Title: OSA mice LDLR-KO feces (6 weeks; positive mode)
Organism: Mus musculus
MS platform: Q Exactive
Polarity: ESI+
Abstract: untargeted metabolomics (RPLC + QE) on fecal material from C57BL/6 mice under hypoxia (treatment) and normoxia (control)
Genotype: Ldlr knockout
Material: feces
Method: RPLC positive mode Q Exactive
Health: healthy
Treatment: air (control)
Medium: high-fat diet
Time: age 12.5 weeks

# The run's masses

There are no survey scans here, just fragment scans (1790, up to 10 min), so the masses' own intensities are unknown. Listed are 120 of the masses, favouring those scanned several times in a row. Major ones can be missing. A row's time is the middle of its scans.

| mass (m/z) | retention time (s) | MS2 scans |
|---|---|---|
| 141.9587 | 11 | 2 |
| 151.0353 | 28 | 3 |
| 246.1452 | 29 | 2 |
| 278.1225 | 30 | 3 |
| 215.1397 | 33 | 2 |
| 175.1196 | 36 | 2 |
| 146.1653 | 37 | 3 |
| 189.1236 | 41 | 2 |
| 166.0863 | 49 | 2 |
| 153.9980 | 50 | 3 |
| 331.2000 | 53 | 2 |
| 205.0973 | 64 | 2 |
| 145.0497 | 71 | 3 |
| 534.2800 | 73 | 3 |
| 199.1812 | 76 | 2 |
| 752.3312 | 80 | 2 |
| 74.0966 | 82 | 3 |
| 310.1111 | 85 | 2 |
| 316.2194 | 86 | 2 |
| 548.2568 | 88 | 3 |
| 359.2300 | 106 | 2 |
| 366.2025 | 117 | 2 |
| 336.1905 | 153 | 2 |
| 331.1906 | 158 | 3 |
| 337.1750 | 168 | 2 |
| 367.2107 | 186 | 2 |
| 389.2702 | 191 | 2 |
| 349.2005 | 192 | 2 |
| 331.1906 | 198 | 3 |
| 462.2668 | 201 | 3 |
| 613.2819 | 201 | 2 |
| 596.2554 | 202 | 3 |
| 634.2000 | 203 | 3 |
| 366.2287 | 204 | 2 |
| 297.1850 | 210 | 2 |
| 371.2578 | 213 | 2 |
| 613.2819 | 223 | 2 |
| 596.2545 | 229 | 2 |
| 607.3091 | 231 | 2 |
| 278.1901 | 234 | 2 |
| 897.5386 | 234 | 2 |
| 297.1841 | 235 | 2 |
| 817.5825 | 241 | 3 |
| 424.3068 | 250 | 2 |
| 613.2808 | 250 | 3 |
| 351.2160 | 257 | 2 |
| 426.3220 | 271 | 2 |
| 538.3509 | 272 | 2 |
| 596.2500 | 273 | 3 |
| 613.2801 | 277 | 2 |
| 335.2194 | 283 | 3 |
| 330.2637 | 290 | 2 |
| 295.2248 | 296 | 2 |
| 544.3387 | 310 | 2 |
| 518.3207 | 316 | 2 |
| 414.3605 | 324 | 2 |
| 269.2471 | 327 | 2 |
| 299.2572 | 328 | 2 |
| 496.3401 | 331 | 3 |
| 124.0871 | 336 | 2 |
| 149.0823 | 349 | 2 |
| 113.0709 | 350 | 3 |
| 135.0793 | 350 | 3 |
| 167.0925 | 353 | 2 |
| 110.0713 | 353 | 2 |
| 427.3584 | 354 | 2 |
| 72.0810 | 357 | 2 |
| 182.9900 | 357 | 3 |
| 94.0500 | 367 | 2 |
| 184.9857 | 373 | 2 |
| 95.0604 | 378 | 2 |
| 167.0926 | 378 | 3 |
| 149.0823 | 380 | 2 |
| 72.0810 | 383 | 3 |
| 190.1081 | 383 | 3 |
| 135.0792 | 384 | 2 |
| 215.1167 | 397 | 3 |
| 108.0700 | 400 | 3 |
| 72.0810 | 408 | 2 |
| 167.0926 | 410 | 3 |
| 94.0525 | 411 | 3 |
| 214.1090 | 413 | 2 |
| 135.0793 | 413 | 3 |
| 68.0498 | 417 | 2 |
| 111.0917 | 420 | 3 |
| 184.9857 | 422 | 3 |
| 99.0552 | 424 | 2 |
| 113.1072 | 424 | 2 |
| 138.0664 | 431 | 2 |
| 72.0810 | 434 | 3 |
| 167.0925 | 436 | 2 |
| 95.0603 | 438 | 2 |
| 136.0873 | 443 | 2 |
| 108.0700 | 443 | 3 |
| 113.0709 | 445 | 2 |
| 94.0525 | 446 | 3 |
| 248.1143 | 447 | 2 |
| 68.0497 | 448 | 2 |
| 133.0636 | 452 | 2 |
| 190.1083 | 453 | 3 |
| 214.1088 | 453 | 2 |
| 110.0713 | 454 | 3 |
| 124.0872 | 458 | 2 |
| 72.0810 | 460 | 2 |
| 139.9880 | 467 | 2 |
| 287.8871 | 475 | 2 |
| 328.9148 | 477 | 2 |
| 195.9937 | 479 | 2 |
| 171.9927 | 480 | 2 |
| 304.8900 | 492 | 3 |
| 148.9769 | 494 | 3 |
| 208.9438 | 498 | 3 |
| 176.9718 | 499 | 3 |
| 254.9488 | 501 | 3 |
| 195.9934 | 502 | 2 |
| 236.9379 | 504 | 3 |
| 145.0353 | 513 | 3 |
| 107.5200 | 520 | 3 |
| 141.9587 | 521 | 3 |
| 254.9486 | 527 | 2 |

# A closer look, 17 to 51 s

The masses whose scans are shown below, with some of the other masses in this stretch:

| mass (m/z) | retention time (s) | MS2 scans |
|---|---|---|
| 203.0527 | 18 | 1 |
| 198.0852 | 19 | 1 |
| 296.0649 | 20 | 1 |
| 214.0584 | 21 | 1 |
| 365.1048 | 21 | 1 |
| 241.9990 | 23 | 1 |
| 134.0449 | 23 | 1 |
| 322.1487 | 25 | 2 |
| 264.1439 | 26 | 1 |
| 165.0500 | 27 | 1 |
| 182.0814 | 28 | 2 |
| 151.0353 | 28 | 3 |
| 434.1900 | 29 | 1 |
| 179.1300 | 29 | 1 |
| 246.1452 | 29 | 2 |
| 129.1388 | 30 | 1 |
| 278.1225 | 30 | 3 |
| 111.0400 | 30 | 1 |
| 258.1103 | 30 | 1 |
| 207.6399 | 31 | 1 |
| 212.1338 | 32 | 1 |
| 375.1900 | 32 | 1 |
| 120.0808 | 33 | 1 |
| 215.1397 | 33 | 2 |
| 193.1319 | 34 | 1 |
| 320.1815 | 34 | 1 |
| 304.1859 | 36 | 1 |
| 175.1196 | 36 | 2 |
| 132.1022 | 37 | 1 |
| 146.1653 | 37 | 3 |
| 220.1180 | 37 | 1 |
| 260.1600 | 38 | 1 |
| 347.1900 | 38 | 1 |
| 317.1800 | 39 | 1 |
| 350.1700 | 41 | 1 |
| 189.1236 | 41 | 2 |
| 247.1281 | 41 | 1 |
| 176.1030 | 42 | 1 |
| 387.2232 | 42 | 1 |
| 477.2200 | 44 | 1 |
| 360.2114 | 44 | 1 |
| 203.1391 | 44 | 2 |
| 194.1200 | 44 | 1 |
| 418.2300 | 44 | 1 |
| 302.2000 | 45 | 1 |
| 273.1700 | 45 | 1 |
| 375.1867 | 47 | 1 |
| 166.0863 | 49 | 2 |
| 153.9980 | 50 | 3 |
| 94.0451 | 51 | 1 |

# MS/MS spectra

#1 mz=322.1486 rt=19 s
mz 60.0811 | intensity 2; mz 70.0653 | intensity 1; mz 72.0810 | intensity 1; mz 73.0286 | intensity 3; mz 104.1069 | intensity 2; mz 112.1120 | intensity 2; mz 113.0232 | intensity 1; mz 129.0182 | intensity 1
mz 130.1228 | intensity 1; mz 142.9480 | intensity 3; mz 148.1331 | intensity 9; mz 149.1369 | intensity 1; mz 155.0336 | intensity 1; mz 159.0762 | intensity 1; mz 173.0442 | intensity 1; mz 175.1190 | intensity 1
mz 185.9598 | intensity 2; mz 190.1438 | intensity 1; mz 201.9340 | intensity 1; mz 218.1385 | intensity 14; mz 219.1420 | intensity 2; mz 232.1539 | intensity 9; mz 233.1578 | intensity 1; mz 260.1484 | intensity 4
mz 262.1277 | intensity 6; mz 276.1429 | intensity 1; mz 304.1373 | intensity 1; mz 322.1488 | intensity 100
Tentative composition C13H24NO8+. (p = 0.75).
Assigned peaks: 60.0811 C3H10N+; 70.0653 C4H8N+; 72.0810 C4H10N+; 73.0286 C3H5O2+; 104.1069 C5H14NO+; 112.1120 C7H14N+; 113.0232 C5H5O3+; 129.0182 C5H5O4+; 130.1228 C7H16NO+; 148.1331 C7H18NO2+; 155.0336 C7H7O4+; 173.0442 C7H9O5+; 190.1438 C9H20NO3+; 218.1385 C10H20NO4+; 232.1539 C11H22NO4+; 260.1484 C12H22NO5+; 262.1277 C11H20NO6+; 276.1429 C12H22NO6+; 304.1373 C13H22NO7+; 322.1488 C13H24NO8+ precursor

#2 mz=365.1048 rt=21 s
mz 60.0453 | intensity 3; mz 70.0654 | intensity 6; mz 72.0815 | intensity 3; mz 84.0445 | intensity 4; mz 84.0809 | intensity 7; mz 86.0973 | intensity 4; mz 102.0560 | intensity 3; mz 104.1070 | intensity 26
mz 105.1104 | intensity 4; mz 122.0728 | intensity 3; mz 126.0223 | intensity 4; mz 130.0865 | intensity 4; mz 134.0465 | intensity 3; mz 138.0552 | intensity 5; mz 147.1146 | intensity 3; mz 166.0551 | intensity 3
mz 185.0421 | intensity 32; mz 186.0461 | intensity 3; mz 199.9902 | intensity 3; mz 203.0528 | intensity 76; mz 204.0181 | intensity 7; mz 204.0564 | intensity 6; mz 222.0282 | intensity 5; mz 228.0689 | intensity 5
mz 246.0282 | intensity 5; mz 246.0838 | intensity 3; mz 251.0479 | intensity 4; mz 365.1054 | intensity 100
Composition C12H22NaO11+; not identified further. (p = 0.98).
Assigned peaks: 185.0421 C6H10NaO5+; 203.0528 C6H12NaO6+; 365.1054 C12H22NaO11+ precursor

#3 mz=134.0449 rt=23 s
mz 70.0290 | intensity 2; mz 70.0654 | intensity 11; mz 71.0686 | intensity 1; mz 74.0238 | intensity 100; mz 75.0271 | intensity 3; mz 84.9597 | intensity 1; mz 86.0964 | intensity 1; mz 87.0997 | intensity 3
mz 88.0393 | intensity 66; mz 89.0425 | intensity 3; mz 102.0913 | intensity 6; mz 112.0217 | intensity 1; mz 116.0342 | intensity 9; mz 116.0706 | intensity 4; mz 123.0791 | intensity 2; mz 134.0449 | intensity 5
C4H7NO4, seen as [M+H]+; assigned to Aspartic acid, NC(CC(=O)O)C(=O)O. (p = 0.96). Likely class: Carboxylic acids and derivatives.
Chance of each structure for C4H7NO4 [M+H]+: Aspartic acid, NC(CC(=O)O)C(=O)O: 0.96; not listed: 0.04
Assigned peaks: 74.0238 C2H4NO2+; 88.0393 C3H6NO2+; 116.0342 C4H6NO3+; 134.0449 C4H8NO4+ precursor

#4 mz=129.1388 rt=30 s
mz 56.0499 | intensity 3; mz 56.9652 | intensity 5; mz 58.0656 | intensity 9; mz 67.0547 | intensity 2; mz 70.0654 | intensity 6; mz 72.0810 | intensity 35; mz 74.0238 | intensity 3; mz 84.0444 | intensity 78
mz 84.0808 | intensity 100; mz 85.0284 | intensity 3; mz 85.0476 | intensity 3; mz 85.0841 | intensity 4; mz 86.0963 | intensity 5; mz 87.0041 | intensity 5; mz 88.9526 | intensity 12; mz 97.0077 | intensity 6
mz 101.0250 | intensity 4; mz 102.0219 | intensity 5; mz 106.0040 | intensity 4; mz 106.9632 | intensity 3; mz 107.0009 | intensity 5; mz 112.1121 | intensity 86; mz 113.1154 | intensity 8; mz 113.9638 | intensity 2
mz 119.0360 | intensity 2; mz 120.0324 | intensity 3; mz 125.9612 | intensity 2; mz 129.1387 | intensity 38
Ion C7H17N2+, likely [M+H]+ of C7H16N2; structure open. (p = 0.81).
Assigned peaks: 58.0656 C3H8N+; 70.0654 C4H8N+; 72.0810 C4H10N+; 84.0808 C5H10N+; 86.0963 C5H12N+; 112.1121 C7H14N+; 129.1387 C7H17N2+ precursor

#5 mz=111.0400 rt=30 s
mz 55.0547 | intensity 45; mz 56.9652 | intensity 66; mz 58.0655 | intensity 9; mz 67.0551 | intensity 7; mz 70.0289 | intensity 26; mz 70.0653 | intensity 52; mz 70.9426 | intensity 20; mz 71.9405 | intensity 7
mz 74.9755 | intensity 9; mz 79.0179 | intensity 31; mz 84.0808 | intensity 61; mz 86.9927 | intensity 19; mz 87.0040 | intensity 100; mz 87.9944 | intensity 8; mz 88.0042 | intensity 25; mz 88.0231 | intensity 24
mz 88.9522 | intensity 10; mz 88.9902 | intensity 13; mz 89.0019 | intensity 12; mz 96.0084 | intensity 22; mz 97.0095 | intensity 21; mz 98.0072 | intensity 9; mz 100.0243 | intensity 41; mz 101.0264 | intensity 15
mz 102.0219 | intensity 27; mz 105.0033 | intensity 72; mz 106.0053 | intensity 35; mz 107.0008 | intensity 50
Formula: undetermined. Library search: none.

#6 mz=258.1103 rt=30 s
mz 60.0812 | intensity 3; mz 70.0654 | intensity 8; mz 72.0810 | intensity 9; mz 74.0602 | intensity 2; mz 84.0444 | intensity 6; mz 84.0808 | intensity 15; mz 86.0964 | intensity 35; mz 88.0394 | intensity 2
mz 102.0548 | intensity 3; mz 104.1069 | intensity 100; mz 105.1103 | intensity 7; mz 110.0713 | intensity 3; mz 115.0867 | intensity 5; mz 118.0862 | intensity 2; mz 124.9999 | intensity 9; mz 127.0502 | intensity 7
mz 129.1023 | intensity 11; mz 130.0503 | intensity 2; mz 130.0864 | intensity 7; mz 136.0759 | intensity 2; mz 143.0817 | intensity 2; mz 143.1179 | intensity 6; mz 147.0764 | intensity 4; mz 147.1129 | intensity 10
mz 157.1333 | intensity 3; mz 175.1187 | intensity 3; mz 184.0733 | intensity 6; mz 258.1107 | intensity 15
Composition C8H21NO6P+; not identified further. (p = 0.94).
Assigned peaks: 70.0654 C4H8N+; 72.0810 C4H10N+; 84.0444 C4H6NO+; 84.0808 C5H10N+; 86.0964 C5H12N+; 104.1069 C5H14NO+; 124.9999 C2H6O4P+; 130.0864 C6H12NO2+; 184.0733 C5H15NO4P+; 258.1107 C8H21NO6P+ precursor

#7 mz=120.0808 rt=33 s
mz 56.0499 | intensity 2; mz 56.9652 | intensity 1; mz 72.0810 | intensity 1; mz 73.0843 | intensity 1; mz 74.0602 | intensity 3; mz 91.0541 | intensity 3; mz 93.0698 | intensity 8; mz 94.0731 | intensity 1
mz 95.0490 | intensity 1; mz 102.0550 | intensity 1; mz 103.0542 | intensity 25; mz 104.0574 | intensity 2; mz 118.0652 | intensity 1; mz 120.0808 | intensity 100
Composition C8H10N+; not identified further. (p = 1.00).
Assigned peaks: 56.0499 C3H6N+; 91.0541 C7H7+; 93.0698 C7H9+; 103.0542 C8H7+; 120.0808 C8H10N+ precursor

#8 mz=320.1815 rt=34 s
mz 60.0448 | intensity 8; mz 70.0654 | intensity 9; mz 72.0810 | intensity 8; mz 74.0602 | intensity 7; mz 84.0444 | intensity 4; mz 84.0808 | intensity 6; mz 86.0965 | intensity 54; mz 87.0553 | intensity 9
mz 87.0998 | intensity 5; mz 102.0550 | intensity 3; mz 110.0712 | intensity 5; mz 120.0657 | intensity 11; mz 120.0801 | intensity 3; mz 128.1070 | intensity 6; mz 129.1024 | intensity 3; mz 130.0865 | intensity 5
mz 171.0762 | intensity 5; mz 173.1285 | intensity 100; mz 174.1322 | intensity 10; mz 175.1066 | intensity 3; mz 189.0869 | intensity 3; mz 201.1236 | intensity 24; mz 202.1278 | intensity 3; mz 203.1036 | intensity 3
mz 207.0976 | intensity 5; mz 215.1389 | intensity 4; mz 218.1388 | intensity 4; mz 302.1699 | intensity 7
Ion C13H26N3O6+, likely [M+H]+ of C13H25N3O6; structure open. (p = 0.95). Likely class: Polypeptides.
Assigned peaks: 60.0448 C2H6NO+; 70.0654 C4H8N+; 72.0810 C4H10N+; 74.0602 C3H8NO+; 84.0444 C4H6NO+; 84.0808 C5H10N+; 86.0965 C5H12N+; 87.0553 C3H7N2O+; 110.0712 C5H8N3+; 120.0657 C4H10NO3+; 128.1070 C7H14NO+; 130.0865 C6H12NO2+; 171.0762 C7H11N2O3+; 173.1285 C8H17N2O2+; 201.1236 C9H17N2O3+; 207.0976 C7H15N2O5+; 302.1699 C13H24N3O5+

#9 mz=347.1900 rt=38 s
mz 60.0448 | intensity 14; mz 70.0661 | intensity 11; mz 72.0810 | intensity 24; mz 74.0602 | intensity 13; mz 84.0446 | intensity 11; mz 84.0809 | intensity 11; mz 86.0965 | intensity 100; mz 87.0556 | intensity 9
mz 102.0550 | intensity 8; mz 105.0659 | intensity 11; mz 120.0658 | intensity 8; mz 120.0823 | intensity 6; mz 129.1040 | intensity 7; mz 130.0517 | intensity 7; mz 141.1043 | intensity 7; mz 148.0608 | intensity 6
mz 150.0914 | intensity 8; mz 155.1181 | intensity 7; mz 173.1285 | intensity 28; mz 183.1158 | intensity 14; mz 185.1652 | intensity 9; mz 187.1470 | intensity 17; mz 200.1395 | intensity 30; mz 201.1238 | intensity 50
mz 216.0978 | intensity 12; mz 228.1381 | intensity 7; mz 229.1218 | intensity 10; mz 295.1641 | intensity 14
Ion C14H27N4O6+, likely [M+H]+ of C14H26N4O6; structure open. (p = 0.97).
Assigned peaks: 60.0448 C2H6NO+; 70.0661 C4H8N+; 72.0810 C4H10N+; 74.0602 C3H8NO+; 84.0446 C4H6NO+; 84.0809 C5H10N+; 86.0965 C5H12N+; 87.0556 C3H7N2O+; 102.0550 C4H8NO2+; 105.0659 C3H9N2O2+; 120.0658 C4H10NO3+; 148.0608 C5H10NO4+; 150.0914 C9H12NO+; 155.1181 C8H15N2O+; 173.1285 C8H17N2O2+; 185.1652 C10H21N2O+; 200.1395 C9H18N3O2+; 201.1238 C9H17N2O3+; 216.0978 C8H14N3O4+

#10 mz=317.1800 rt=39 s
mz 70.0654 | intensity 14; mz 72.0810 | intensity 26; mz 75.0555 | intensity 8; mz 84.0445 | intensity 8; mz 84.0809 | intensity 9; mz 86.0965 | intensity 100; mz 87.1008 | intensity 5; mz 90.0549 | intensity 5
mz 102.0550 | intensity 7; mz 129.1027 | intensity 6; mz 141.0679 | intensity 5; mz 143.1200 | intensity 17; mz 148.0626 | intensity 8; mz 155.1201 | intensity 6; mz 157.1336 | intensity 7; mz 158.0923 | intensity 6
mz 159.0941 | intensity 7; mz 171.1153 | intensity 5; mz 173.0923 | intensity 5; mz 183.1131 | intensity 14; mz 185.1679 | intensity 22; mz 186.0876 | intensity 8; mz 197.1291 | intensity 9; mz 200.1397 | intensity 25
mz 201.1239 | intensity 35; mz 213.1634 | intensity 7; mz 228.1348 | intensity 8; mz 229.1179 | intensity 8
Ion C13H25N4O5+, likely [M+H]+ of C13H24N4O5; structure open. (p = 0.97).
Assigned peaks: 70.0654 C4H8N+; 72.0810 C4H10N+; 75.0555 C2H7N2O+; 84.0445 C4H6NO+; 84.0809 C5H10N+; 86.0965 C5H12N+; 90.0549 C3H8NO2+; 102.0550 C4H8NO2+; 129.1027 C6H13N2O+; 157.1336 C8H17N2O+; 158.0923 C6H12N3O2+; 173.0923 C7H13N2O3+; 183.1131 C9H15N2O2+; 186.0876 C7H12N3O3+; 197.1291 C10H17N2O2+; 200.1397 C9H18N3O2+; 201.1239 C9H17N2O3+; 228.1348 C10H18N3O3+; 229.1179 C10H17N2O4+

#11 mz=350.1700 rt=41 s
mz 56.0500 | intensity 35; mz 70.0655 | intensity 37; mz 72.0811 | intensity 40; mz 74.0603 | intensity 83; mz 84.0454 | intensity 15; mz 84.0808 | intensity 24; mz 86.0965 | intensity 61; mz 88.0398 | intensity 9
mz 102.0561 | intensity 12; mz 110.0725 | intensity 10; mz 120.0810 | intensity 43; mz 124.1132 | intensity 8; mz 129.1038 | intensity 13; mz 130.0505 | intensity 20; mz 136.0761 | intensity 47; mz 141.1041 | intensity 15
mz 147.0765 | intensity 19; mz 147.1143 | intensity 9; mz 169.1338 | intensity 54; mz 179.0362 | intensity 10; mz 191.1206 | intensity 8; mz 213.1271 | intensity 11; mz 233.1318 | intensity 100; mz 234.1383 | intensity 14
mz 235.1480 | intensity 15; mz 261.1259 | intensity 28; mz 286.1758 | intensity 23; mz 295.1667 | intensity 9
Low-mass fragments fit 130.0505 C5H8NO3+, 124.1132 C8H14N+, 120.0810 C8H10N+, 102.0561 C4H8NO2+, 88.0398 C3H6NO2+, 86.0965 C5H12N+, 84.0808 C5H10N+, 84.0454 C4H6NO+, 74.0603 C3H8NO+, 72.0811 C4H10N+, 70.0655 C4H8N+, 56.0500 C3H6N+. Possible markers: 120.0810 (phenylalanine immonium), 86.0965 (leucine or isoleucine immonium), 84.0808 (lysine or pipecolate immonium). Formula: undetermined. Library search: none.

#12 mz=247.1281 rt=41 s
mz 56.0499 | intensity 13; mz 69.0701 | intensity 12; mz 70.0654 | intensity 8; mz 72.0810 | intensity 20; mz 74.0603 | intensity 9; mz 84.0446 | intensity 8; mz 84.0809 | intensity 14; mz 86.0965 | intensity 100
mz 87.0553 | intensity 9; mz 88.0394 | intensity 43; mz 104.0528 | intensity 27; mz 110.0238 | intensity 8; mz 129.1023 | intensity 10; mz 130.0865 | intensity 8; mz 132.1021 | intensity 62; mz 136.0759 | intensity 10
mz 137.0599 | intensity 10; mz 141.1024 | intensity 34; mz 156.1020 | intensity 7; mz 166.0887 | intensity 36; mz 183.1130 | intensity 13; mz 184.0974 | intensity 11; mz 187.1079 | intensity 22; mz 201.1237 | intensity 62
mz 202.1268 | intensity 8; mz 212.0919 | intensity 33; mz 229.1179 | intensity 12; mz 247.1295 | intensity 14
[M+H]+, C10H18N2O5, CC(C)CC(NC(=O)C(N)CC(=O)O)C(=O)O, aspartylleucine [level 2] A positional isomer or stereoisomer could give the same spectrum. Belongs to Carboxylic acids and derivatives.
Assigned peaks: 56.0499 C3H6N+; 69.0701 C5H9+; 70.0654 C4H8N+; 72.0810 C4H10N+; 74.0603 C3H8NO+; 84.0446 C4H6NO+; 84.0809 C5H10N+; 86.0965 C5H12N+; 87.0553 C3H7N2O+; 88.0394 C3H6NO2+; 110.0238 C5H4NO2+; 129.1023 C6H13N2O+; 132.1021 C6H14NO2+; 141.1024 C7H13N2O+; 156.1020 C8H14NO2+; 183.1130 C9H15N2O2+; 184.0974 C9H14NO3+; 187.1079 C8H15N2O3+; 201.1237 C9H17N2O3+; 212.0919 C10H14NO4+; 229.1179 C10H17N2O4+; 247.1295 C10H19N2O5+ precursor

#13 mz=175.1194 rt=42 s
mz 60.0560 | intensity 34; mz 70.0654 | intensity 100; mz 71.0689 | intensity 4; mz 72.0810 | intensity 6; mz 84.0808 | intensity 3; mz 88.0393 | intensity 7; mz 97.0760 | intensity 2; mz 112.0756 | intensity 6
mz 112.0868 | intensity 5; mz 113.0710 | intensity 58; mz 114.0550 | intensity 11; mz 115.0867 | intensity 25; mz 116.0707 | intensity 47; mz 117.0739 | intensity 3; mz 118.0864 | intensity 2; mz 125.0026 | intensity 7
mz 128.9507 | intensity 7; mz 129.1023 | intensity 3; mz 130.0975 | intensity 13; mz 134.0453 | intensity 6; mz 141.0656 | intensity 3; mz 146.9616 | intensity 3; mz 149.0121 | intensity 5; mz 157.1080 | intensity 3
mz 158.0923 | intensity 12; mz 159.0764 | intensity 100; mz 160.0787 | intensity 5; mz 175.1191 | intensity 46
C6H14N4O2, seen as [M+H]+; assigned to Arginine, NC(N)=NCCCC(N)C(=O)O. (p = 0.91). Likely class: Carboxylic acids and derivatives.
Chance of each structure for C6H14N4O2 [M+H]+: Arginine, NC(N)=NCCCC(N)C(=O)O: 0.91; not listed: 0.09
Assigned peaks: 70.0654 C4H8N+; 72.0810 C4H10N+; 88.0393 C3H6NO2+; 112.0868 C5H10N3+; 113.0710 C5H9N2O+; 114.0550 C5H8NO2+; 115.0867 C5H11N2O+; 116.0707 C5H10NO2+; 130.0975 C5H12N3O+; 158.0923 C6H12N3O2+; 175.1191 C6H15N4O2+ precursor

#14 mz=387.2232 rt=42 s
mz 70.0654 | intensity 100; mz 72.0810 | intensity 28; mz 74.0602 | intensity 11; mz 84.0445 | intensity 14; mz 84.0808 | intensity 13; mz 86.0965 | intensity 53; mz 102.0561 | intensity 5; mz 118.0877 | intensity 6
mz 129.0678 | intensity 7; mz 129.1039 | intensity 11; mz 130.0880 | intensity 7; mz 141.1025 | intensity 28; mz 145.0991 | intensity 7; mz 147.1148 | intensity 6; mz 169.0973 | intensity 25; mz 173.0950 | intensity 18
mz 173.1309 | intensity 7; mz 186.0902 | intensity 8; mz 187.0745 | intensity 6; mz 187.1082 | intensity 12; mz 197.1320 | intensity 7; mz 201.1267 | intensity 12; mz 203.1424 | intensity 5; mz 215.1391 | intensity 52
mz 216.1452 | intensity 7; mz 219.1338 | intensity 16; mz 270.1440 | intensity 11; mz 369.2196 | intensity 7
Ion C17H31N4O6+, likely [M+H]+ of C17H30N4O6; structure open. (p = 0.94). Likely class: Polypeptides.
Assigned peaks: 70.0654 C4H8N+; 72.0810 C4H10N+; 74.0602 C3H8NO+; 84.0445 C4H6NO+; 84.0808 C5H10N+; 86.0965 C5H12N+; 102.0561 C4H8NO2+; 141.1025 C7H13N2O+; 169.0973 C8H13N2O2+; 187.0745 C12H11O2+; 187.1082 C8H15N2O3+; 197.1320 C15H17+; 201.1267 C14H17O+; 203.1424 C14H19O+; 215.1391 C10H19N2O3+; 219.1338 C9H19N2O4+; 270.1440 C12H20N3O4+

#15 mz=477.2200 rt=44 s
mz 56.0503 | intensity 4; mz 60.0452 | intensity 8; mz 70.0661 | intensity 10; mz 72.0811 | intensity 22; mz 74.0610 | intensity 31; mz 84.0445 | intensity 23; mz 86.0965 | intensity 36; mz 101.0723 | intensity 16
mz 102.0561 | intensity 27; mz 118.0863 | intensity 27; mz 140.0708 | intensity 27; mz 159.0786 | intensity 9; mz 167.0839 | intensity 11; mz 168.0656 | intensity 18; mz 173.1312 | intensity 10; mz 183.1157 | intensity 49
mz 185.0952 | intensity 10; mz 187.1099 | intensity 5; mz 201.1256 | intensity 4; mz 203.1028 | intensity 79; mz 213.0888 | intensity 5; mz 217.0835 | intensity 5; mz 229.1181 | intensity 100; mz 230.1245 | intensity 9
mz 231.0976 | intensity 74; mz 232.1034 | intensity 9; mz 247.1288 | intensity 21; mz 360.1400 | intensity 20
Ion C19H33N4O10+, likely [M+H]+ of C19H32N4O10; structure open. (p = 0.98). Likely class: Polypeptides.
Chance of each structure for C19H32N4O10 [M+H]+: CC(C)C(NC(=O)C(CCC(=O)O)NC(=O)C(CCC(=O)O)NC(=O)C(N)C(C)O)C(=O)O (in silico): 0.16; not listed: 0.84
Assigned peaks: 56.0503 C3H6N+; 60.0452 C2H6NO+; 70.0661 C4H8N+; 72.0811 C4H10N+; 74.0610 C3H8NO+; 84.0445 C4H6NO+; 86.0965 C5H12N+; 102.0561 C4H8NO2+; 118.0863 C5H12NO2+; 140.0708 C7H10NO2+; 168.0656 C8H10NO3+; 183.1157 C14H15+; 185.0952 C13H13O+; 203.1028 C8H15N2O4+; 217.0835 C8H13N2O5+; 229.1181 C10H17N2O4+; 231.0976 C9H15N2O5+; 247.1288 C10H19N2O5+; 360.1400 C14H22N3O8+

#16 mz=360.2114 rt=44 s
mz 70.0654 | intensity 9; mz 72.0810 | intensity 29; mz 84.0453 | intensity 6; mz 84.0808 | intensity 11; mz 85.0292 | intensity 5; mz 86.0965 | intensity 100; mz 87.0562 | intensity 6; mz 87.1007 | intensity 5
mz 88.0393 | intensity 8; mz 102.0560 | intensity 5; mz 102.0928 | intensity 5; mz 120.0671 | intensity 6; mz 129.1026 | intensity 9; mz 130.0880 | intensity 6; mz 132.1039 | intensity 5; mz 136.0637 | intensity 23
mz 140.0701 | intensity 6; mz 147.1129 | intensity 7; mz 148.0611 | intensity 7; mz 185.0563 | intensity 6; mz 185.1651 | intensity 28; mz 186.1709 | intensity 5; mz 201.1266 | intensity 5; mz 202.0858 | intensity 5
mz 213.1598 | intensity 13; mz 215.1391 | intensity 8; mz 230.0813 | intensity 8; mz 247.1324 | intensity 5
Ion C16H30N3O6+, likely [M+H]+ of C16H29N3O6; structure open. (p = 0.94).
Chance of each structure for C16H29N3O6 [M+H]+: Leu-Val-Glu, CC(C)CC(N)C(=O)NC(C(=O)NC(CCC(=O)O)C(=O)O)C(C)C: 0.07; Val-Leu-Glu, CC(C)CC(NC(=O)C(N)C(C)C)C(=O)NC(CCC(=O)O)C(=O)O: 0.06; not listed: 0.87
Assigned peaks: 70.0654 C4H8N+; 72.0810 C4H10N+; 84.0453 C4H6NO+; 84.0808 C5H10N+; 85.0292 C4H5O2+; 86.0965 C5H12N+; 87.0562 C3H7N2O+; 88.0393 C3H6NO2+; 102.0560 C4H8NO2+; 129.1026 C6H13N2O+; 136.0637 C7H8N2O+•; 140.0701 C7H10NO2+; 147.1129 C6H15N2O2+; 148.0611 C5H10NO4+; 185.0563 C7H9N2O4+; 185.1651 C10H21N2O+; 201.1266 C14H17O+; 213.1598 C11H21N2O2+; 215.1391 C10H19N2O3+; 247.1324 C15H19O3+

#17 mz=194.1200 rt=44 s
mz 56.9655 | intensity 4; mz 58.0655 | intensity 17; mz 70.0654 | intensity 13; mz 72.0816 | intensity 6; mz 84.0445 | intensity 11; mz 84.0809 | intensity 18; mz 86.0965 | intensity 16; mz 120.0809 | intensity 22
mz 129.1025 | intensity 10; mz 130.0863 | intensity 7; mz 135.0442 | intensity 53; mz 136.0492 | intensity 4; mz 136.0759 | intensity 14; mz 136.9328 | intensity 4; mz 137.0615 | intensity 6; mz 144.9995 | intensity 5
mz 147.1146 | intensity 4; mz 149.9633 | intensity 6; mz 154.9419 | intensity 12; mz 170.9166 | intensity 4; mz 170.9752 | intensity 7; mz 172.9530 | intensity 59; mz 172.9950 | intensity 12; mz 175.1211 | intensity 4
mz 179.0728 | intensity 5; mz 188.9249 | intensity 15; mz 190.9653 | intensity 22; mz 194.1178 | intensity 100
Low-mass fragments fit 86.0965 C5H12N+, 72.0816 C4H10N+, 58.0655 C3H8N+. Possible markers: 86.0965 (leucine or isoleucine immonium). Formula: undetermined. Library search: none.

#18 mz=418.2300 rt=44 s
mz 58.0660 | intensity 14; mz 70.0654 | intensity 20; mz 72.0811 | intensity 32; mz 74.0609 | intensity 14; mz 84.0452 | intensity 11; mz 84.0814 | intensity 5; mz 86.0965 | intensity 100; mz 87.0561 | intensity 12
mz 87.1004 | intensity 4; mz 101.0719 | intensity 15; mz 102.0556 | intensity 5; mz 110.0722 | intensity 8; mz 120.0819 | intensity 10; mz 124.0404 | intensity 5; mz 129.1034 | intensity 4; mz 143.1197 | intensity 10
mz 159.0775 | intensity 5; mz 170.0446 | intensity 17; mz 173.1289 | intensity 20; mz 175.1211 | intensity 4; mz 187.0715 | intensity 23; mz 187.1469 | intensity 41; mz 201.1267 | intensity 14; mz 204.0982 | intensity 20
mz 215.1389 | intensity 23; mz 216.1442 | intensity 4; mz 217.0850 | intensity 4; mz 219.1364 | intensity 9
Ion C17H32N5O7+, likely [M+H]+ of C17H31N5O7; structure open. (p = 0.96). Likely class: Polypeptides.
Chance of each structure for C17H31N5O7 [M+H]+: CC(C)CC(NC(=O)C(N)C(C)O)C(=O)NC(CC(N)=O)C(=O)NC(C)C(=O)O (in silico): 0.10; CCC(C)C(NC(=O)C(N)C(C)O)C(=O)NC(CC(N)=O)C(=O)NC(C)C(=O)O (in silico): 0.04; not listed: 0.86
Assigned peaks: 58.0660 C3H8N+; 70.0654 C4H8N+; 72.0811 C4H10N+; 74.0609 C3H8NO+; 84.0452 C4H6NO+; 84.0814 C5H10N+; 86.0965 C5H12N+; 87.0561 C3H7N2O+; 101.0719 C4H9N2O+; 102.0556 C4H8NO2+; 110.0722 C5H8N3+; 120.0819 C8H10N+; 124.0404 C6H6NO2+; 129.1034 C6H13N2O+; 159.0775 C6H11N2O3+; 170.0446 C7H8NO4+; 173.1289 C8H17N2O2+; 187.0715 C7H11N2O4+; 187.1469 C14H19+; 201.1267 C14H17O+; 204.0982 C7H14N3O4+; 215.1389 C10H19N2O3+

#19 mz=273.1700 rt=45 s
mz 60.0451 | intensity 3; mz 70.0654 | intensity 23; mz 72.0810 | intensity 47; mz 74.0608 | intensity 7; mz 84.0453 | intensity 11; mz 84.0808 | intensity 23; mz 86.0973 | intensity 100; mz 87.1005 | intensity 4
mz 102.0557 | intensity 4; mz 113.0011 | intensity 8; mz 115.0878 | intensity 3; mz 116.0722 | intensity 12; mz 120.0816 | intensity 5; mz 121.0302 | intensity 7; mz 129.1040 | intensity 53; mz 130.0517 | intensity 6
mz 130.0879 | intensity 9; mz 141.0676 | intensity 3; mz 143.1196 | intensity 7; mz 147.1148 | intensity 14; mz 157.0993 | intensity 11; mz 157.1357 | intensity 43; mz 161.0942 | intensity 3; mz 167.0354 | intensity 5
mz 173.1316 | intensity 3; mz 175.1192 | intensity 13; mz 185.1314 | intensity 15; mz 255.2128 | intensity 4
Low-mass fragments fit 120.0816 C8H10N+, 86.0973 C5H12N+, 84.0808 C5H10N+, 84.0453 C4H6NO+, 74.0608 C3H8NO+, 72.0810 C4H10N+, 70.0654 C4H8N+. Possible markers: 86.0973 (leucine or isoleucine immonium), 84.0808 (lysine or pipecolate immonium), 70.0654 (proline immonium). Formula: undetermined. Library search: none.

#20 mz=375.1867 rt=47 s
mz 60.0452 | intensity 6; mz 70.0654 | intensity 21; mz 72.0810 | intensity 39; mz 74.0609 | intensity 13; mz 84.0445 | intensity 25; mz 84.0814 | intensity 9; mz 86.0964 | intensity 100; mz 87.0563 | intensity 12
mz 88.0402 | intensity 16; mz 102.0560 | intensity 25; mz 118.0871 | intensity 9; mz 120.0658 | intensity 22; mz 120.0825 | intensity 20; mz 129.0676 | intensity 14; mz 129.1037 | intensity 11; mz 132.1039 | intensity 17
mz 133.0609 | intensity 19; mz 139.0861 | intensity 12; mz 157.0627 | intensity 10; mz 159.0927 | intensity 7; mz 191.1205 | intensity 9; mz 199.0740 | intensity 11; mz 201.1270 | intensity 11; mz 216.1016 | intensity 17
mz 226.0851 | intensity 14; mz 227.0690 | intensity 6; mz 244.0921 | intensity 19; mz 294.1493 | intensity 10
Ion C15H27N4O7+, likely [M+H]+ of C15H26N4O7; structure open. (p = 0.96).
Assigned peaks: 60.0452 C2H6NO+; 70.0654 C4H8N+; 72.0810 C4H10N+; 74.0609 C3H8NO+; 84.0445 C4H6NO+; 84.0814 C5H10N+; 86.0964 C5H12N+; 87.0563 C3H7N2O+; 88.0402 C3H6NO2+; 102.0560 C4H8NO2+; 118.0871 C5H12NO2+; 120.0658 C4H10NO3+; 133.0609 C4H9N2O3+; 139.0861 C7H11N2O+; 157.0627 C9H7N3+•; 159.0927 C10H11N2+; 216.1016 C13H14NO2+; 244.0921 C9H14N3O5+

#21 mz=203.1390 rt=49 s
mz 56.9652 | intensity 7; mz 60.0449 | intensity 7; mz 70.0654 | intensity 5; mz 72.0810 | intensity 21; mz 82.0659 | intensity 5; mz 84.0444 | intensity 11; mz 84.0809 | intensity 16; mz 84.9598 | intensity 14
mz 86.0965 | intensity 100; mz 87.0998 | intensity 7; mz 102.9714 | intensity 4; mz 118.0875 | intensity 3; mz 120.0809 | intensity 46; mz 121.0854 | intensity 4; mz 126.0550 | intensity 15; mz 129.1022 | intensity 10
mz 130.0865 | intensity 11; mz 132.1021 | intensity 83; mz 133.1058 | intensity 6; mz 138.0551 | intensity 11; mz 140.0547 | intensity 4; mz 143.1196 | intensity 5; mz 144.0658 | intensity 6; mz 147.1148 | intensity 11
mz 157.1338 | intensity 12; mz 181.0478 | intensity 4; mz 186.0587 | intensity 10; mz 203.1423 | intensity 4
Ion C9H19N2O3+, likely [M+H]+ of C9H18N2O3; structure open. (p = 0.95). Likely class: Carboxylic acids and derivatives.
Chance of each structure for C9H18N2O3 [M+H]+: Ala-Ile, CCC(C)C(NC(=O)C(C)N)C(=O)O: 0.13; Ala-Leu, CC(C)CC(NC(=O)C(C)N)C(=O)O: 0.04; not listed: 0.83
Assigned peaks: 60.0449 C2H6NO+; 70.0654 C4H8N+; 72.0810 C4H10N+; 82.0659 C5H8N+; 84.0444 C4H6NO+; 84.0809 C5H10N+; 86.0965 C5H12N+; 120.0809 C8H10N+; 126.0550 C6H8NO2+; 129.1022 C6H13N2O+; 130.0865 C6H12NO2+; 132.1021 C6H14NO2+; 144.0658 C6H10NO3+; 157.1338 C8H17N2O+

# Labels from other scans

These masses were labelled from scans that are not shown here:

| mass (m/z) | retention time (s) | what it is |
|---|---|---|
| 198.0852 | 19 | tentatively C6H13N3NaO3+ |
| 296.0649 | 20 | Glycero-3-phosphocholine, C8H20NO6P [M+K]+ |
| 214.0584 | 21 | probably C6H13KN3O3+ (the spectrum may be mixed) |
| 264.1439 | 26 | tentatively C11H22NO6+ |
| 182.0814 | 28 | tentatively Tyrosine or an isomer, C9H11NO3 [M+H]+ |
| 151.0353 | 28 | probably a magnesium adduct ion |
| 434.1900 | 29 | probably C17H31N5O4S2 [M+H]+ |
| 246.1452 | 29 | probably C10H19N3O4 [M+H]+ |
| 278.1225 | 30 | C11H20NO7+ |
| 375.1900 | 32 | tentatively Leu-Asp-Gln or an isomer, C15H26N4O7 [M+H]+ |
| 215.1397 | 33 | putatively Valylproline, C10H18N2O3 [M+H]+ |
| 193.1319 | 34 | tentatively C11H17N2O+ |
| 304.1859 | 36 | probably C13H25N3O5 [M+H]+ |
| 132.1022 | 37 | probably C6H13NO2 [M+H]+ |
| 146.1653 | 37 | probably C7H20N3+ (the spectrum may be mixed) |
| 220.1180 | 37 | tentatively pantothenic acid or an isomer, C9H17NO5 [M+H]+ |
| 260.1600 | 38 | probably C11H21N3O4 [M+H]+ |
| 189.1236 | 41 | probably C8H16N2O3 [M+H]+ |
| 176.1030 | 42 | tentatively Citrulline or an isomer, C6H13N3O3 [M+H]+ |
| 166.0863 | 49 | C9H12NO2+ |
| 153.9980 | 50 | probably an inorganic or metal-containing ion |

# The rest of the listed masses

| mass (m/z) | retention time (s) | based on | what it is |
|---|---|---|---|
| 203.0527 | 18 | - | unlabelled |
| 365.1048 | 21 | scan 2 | C12H22NaO11+ |
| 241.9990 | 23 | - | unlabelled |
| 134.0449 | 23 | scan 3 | Aspartic acid, C4H7NO4 [M+H]+ |
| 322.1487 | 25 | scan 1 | tentatively C13H24NO8+ |
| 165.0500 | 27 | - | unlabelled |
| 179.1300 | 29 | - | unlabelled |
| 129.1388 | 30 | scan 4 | probably C7H16N2 [M+H]+ |
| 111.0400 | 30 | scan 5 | unlabelled |
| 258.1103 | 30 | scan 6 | C8H21NO6P+ |
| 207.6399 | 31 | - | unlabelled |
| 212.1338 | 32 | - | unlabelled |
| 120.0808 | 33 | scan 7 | C8H10N+ |
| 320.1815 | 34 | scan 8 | probably C13H25N3O6 [M+H]+ |
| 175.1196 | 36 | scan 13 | Arginine, C6H14N4O2 [M+H]+ |
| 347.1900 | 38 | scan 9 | probably C14H26N4O6 [M+H]+ |
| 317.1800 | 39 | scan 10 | probably C13H24N4O5 [M+H]+ |
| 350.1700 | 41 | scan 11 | unlabelled |
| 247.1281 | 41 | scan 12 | putatively aspartylleucine or an isomer, C10H18N2O5 [M+H]+ |
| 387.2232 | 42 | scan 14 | probably C17H30N4O6 [M+H]+ |
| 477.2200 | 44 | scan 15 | probably C19H32N4O10 [M+H]+ |
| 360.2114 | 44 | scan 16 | probably C16H29N3O6 [M+H]+ |
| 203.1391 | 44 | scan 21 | probably C9H18N2O3 [M+H]+ |
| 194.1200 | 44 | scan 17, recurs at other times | unlabelled (perhaps background, or a peak's tail) |
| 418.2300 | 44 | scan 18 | probably C17H31N5O7 [M+H]+ |
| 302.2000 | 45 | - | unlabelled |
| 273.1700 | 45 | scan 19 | unlabelled |
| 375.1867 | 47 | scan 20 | probably C15H26N4O7 [M+H]+ |
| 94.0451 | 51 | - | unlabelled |